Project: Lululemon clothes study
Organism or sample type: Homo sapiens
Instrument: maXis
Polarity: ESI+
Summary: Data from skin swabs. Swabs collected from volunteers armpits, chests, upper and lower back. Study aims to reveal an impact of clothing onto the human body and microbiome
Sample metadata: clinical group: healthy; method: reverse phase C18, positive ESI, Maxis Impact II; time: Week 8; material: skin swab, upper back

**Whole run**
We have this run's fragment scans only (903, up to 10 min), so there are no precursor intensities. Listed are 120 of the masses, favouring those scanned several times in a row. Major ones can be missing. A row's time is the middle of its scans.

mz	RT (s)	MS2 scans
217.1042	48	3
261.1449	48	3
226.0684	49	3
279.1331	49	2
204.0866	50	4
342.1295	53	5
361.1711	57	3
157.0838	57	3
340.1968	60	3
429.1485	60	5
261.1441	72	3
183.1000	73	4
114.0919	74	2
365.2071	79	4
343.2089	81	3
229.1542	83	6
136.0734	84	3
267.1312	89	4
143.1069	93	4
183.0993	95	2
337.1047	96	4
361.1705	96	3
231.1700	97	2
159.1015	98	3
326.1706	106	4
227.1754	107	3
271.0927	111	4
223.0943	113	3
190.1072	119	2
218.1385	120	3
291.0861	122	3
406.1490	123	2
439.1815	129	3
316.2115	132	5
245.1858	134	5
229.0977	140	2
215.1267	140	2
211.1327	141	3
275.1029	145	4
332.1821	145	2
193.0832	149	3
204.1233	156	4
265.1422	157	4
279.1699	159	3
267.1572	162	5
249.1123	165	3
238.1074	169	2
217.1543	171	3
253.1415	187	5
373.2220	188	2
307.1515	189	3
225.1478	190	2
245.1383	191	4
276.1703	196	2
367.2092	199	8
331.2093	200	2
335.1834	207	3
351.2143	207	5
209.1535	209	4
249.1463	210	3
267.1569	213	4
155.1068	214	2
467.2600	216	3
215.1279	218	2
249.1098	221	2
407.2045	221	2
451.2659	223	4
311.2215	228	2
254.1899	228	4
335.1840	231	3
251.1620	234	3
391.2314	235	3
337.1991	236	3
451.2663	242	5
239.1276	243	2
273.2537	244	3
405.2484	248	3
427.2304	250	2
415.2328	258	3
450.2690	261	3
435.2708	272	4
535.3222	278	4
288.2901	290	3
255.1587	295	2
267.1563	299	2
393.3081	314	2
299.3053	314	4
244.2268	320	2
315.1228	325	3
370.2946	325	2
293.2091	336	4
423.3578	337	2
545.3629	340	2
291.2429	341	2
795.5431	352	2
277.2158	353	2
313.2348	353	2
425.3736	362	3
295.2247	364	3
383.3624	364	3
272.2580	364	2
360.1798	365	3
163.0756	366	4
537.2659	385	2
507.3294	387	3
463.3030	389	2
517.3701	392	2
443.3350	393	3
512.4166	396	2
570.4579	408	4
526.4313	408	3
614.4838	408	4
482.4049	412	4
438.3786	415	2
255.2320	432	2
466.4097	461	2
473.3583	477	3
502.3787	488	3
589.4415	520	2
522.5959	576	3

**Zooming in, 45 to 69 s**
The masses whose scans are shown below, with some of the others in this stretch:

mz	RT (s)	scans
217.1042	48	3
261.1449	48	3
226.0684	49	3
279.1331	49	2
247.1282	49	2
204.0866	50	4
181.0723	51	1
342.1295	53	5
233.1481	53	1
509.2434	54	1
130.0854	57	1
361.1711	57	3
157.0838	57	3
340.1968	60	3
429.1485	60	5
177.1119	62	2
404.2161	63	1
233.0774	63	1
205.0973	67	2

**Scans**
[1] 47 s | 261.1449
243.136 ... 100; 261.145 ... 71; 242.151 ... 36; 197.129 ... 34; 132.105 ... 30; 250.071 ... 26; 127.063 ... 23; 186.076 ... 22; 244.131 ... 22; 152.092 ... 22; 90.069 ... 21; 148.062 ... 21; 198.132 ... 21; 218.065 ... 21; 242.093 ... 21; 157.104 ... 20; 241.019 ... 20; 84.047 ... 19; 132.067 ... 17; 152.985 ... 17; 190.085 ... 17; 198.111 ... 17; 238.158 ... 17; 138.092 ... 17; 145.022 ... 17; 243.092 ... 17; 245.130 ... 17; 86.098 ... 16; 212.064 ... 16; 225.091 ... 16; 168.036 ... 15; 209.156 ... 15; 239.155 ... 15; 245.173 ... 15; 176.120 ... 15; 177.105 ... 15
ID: Ion formula probably C11H21N2O5+. A better scan would help confirm this.

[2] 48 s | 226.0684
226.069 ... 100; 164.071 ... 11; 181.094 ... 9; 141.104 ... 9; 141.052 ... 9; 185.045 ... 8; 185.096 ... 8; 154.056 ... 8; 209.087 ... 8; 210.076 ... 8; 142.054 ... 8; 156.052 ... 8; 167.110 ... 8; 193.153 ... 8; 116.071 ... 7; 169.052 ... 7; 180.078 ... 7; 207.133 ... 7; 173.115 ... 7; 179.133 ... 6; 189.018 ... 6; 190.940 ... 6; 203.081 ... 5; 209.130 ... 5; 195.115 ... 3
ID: Ion formula probably C8H13NNaO5+. Another ion of the same compound would help confirm this.

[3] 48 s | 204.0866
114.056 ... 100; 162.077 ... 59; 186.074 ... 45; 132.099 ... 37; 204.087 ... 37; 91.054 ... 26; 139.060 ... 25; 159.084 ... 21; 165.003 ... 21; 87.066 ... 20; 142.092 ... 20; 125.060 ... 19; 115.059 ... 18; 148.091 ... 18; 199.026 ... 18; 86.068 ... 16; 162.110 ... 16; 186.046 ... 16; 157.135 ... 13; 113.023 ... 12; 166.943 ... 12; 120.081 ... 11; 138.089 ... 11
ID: Ion C8H14NO5+, likely [M+H]+ of C8H13NO5; structure open. A better scan would help confirm this.
Peaks:
  91.054 C7H7+
  113.023 C5H5O3+ (loss of C3H9NO2)
  114.056 C5H8NO2+ (loss of C3H6O3)
  125.060 C7H9O2+ (loss of CH5NO3)
  139.060 C4H11O5+ (loss of C4H3N)
  162.077 C6H12NO4+ (loss of C2H2O)
  186.074 C8H12NO4+ (loss of H2O)
  204.087 C8H14NO5+ precursor

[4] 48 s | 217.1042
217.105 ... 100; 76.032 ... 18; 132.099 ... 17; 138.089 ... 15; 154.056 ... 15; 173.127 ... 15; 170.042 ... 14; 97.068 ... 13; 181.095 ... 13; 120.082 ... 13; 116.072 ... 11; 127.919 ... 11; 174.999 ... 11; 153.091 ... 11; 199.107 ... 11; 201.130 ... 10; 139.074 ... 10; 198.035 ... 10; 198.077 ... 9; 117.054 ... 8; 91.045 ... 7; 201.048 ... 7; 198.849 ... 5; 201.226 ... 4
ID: Fragments with one fitting formula: 117.054 C5H9O3+, 116.072 C5H10NO2+. Formula: undetermined. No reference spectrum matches.

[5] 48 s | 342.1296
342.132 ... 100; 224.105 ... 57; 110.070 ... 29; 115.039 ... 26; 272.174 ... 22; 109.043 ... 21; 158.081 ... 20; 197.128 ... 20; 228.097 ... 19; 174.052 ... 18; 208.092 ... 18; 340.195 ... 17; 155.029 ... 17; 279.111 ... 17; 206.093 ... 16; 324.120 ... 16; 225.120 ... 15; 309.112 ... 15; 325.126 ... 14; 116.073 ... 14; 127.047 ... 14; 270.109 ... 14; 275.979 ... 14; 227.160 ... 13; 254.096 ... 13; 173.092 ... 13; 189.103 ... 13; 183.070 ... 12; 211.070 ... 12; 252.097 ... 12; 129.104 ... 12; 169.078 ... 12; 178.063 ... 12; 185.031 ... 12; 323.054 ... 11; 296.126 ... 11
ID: Neutral losses: H2O to 324.120, CH2O2 to 296.126. Tentative formulas, best first: C14H20N3O7+, score 0.53. Top candidate: [M+H]+ of C14H19N3O7. Under C14H20N3O7+: assigned ions: 324.120 C14H18N3O6+, 296.126 C13H18N3O5+, 270.109 C11H16N3O5+, 254.096 C7H16N3O7+, 252.097 C11H14N3O4+, 228.097 C9H14N3O4+, 224.105 C10H14N3O3+, 211.070 C9H11N2O4+, 208.092 C6H14N3O5+, 206.093 C10H12N3O2+, 197.128 C10H17N2O2+, 189.103 C11H13N2O+, 174.052 C5H8N3O4+, 173.092 C7H13N2O3+, 169.078 C11H9N2+, 158.081 C7H12NO3+, 155.029 C2H7N2O6+, 115.039 C5H7O3+, 110.070 C5H8N3+. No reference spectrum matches.

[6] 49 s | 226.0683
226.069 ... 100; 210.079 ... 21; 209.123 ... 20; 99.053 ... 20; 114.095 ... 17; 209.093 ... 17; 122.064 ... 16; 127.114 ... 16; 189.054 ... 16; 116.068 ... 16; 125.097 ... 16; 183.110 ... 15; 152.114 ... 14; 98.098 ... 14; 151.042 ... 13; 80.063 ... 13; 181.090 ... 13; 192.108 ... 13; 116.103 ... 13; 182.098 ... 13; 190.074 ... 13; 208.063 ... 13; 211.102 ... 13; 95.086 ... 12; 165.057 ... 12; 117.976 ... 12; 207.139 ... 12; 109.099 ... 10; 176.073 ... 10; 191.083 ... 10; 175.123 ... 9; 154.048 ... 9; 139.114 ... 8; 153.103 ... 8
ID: Elutes with scan 3, and the two masses fit one molecule, C8H13NO5, as [M+H]+ there and [M+Na]+ here. So this ion is probably C8H13NNaO5+.

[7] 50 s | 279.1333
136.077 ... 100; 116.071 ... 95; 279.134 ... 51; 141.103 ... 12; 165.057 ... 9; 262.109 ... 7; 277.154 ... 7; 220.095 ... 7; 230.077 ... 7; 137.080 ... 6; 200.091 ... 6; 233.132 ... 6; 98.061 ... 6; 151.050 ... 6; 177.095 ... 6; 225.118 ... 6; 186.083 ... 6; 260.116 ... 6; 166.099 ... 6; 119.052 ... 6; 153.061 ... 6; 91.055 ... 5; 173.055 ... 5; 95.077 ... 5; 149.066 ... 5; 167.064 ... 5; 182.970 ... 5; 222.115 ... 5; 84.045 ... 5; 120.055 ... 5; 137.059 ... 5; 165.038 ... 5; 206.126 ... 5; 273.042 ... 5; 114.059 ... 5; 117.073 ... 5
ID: [M+H]+ of C14H18N2O4; a weak lead is tyrosyl-proline, NC(Cc1ccc(O)cc1)C(=O)N1CCCC1C(=O)O or something close to it.
Peaks:
  84.045 C4H6NO+
  91.055 C7H7+
  98.061 C5H8NO+
  116.071 C5H10NO2+
  136.077 C8H10NO+
  137.059 C8H9O2+
  141.103 C7H13N2O+
  151.050 C7H7N2O2+
  173.055 C6H9N2O4+
  200.091 C9H14NO4+ (loss of C5H5N)
  220.095 C12H14NO3+ (loss of C2H5NO)
  222.115 C12H16NO3+ (loss of C2H3NO)
  262.109 C14H16NO4+ (loss of NH3)
  279.134 C14H19N2O4+ precursor
Candidates for C14H18N2O4 [M+H]+, with the chance of each:
  tyrosyl-proline, NC(Cc1ccc(O)cc1)C(=O)N1CCCC1C(=O)O: 43%
  not listed: 57%

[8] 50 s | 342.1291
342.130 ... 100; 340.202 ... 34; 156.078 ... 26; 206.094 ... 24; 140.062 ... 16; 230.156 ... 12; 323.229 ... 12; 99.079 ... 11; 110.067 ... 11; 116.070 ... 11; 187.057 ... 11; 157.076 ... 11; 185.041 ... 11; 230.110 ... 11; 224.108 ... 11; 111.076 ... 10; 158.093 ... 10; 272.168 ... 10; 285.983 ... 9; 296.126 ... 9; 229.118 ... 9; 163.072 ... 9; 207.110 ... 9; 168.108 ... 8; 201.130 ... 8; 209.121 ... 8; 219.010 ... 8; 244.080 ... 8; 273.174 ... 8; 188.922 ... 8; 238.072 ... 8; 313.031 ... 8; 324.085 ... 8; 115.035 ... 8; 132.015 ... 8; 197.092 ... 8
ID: Neutral losses: CH2O2 to 296.126. Fragments with one fitting formula: 116.070 C5H10NO2+. Formula: undetermined. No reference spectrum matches.

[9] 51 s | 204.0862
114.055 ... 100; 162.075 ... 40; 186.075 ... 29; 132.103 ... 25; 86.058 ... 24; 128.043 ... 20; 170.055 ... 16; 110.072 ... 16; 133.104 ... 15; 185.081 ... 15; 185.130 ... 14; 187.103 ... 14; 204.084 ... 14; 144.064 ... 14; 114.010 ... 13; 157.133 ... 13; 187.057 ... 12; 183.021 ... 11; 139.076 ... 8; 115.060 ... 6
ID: Ion C8H14NO5+, likely [M+H]+ of C8H13NO5; structure open. A better scan would help confirm this.
Peaks:
  114.055 C5H8NO2+ (loss of C3H6O3)
  132.103 C6H14NO2+ (loss of C2O3)
  144.064 C6H10NO3+ (loss of C2H4O2)
  162.075 C6H12NO4+ (loss of C2H2O)
  186.075 C8H12NO4+ (loss of H2O)

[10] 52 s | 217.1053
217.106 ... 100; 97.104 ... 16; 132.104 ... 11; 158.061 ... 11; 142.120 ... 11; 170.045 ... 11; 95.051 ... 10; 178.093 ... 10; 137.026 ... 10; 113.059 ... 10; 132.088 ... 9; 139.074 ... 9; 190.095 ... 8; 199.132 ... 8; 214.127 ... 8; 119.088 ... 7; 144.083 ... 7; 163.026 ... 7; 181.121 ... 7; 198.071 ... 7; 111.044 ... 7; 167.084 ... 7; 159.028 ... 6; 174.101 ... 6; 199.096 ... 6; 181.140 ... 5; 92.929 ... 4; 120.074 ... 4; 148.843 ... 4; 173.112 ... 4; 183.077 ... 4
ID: Ion formula probably C10H17O5+. A better scan would help confirm this.

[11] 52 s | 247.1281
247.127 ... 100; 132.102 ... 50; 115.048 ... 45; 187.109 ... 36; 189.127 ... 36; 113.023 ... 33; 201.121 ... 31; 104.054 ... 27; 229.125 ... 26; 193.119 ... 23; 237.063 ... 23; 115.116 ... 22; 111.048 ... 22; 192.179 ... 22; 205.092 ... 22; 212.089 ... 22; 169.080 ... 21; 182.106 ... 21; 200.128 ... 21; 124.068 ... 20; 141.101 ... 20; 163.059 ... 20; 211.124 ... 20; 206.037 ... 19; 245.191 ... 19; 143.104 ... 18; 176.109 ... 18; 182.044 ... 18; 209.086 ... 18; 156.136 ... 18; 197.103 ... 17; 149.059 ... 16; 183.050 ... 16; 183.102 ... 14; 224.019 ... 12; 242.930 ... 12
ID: Ion formula probably C10H19N2O5+. A better scan would help confirm this.

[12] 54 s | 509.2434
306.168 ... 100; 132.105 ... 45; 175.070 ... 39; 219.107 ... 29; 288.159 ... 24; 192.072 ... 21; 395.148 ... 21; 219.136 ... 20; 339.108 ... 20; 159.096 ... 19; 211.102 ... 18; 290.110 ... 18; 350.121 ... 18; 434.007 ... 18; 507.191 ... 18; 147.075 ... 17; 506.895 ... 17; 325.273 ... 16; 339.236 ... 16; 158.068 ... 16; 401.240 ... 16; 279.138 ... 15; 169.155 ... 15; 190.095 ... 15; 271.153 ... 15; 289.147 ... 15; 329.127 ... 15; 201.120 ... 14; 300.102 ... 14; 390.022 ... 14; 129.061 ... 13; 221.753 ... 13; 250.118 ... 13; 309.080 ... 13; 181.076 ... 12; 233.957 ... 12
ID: Neutral losses: C8H13NO5 to 306.168. Fragments with one fitting formula: 147.075 C5H11N2O3+. Formula: undetermined. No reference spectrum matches.

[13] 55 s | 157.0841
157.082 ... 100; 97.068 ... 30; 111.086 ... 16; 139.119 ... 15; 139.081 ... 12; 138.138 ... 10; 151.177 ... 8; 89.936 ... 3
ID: Ion formula probably C6H14NaO3+. A better scan would help confirm this.

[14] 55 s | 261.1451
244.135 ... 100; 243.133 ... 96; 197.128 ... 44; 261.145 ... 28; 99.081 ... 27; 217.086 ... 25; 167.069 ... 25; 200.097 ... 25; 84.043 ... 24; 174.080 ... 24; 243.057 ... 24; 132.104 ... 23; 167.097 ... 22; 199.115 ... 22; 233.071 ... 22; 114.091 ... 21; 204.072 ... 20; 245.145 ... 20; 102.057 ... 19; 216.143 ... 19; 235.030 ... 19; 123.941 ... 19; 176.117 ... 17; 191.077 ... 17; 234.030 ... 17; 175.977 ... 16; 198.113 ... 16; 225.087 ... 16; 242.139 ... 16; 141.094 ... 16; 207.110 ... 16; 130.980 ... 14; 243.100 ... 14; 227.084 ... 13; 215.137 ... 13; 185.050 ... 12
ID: Composition C11H21N2O5+; not identified further. A better scan would help confirm this.

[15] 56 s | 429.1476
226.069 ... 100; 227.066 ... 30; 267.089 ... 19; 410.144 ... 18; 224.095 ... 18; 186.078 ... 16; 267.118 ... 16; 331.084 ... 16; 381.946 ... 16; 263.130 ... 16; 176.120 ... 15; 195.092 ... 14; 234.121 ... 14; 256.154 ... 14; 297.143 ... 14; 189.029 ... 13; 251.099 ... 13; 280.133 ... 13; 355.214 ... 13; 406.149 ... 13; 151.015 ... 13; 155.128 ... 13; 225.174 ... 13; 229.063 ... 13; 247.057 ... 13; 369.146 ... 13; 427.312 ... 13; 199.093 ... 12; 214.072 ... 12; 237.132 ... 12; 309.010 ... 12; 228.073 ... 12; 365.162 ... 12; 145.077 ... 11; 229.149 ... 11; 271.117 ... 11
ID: Neutral losses: C8H13NO5 to 226.069. Tentative formulas, best first: C22H25N2O5S+, score 0.14; C16H26N2NaO10+, score 0.11. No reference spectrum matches.

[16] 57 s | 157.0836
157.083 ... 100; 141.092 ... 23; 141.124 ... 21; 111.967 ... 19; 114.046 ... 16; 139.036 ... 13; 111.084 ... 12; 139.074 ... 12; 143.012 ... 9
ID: Ion formula probably C6H14NaO3+. A better scan would help confirm this.

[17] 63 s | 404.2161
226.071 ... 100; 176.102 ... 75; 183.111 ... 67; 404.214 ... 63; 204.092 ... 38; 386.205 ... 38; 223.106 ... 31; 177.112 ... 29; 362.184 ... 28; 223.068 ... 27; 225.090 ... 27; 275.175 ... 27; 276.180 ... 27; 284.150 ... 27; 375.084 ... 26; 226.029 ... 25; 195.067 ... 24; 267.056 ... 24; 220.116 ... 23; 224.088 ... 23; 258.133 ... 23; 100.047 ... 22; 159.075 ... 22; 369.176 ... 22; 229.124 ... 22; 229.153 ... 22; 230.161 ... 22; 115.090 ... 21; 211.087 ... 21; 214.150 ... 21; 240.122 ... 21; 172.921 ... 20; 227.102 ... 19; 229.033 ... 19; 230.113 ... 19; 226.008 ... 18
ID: Neutral losses: H2O to 386.205, C5H7NO3 to 275.175. Formula: undetermined. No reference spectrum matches.

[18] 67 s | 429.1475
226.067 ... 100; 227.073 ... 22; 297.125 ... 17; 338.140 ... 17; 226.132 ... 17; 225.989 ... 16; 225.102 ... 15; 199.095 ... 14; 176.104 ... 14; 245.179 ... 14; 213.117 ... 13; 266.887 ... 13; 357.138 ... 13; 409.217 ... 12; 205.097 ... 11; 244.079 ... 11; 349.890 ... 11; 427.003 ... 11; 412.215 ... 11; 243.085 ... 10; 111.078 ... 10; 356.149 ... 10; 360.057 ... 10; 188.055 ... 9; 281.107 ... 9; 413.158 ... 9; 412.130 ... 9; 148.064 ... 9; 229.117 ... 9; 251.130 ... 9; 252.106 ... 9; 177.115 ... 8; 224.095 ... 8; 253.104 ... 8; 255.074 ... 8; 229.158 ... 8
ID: Neutral losses: C8H13NO5 to 226.067. Tentative formulas, best first: C22H25N2O5S+, score 0.10. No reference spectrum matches.

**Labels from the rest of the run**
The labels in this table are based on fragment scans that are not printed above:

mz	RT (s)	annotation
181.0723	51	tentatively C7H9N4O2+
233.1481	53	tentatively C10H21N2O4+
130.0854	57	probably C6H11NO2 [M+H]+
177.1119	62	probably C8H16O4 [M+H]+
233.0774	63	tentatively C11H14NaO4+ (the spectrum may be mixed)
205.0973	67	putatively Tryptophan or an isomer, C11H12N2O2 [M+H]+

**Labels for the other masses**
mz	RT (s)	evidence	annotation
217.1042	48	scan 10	tentatively C10H17O5+
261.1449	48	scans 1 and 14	tentatively C11H21N2O5+
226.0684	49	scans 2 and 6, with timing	probably [M+Na]+ of the molecule that gives 204.0866 (C8H13NO5)
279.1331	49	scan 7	tentatively tyrosyl-proline or an isomer, C14H18N2O4 [M+H]+
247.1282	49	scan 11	tentatively C10H19N2O5+
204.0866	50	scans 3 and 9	probably C8H13NO5 [M+H]+
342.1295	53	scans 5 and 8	unlabelled
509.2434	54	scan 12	unlabelled
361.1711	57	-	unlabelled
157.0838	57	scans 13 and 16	tentatively C6H14NaO3+
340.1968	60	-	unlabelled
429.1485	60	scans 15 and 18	unlabelled
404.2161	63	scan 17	unlabelled

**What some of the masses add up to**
- At 50 s, 2 masses probably come from one molecule, C8H13NO5: 204.0866 [M+H]+ and 226.0684 [M+Na]+.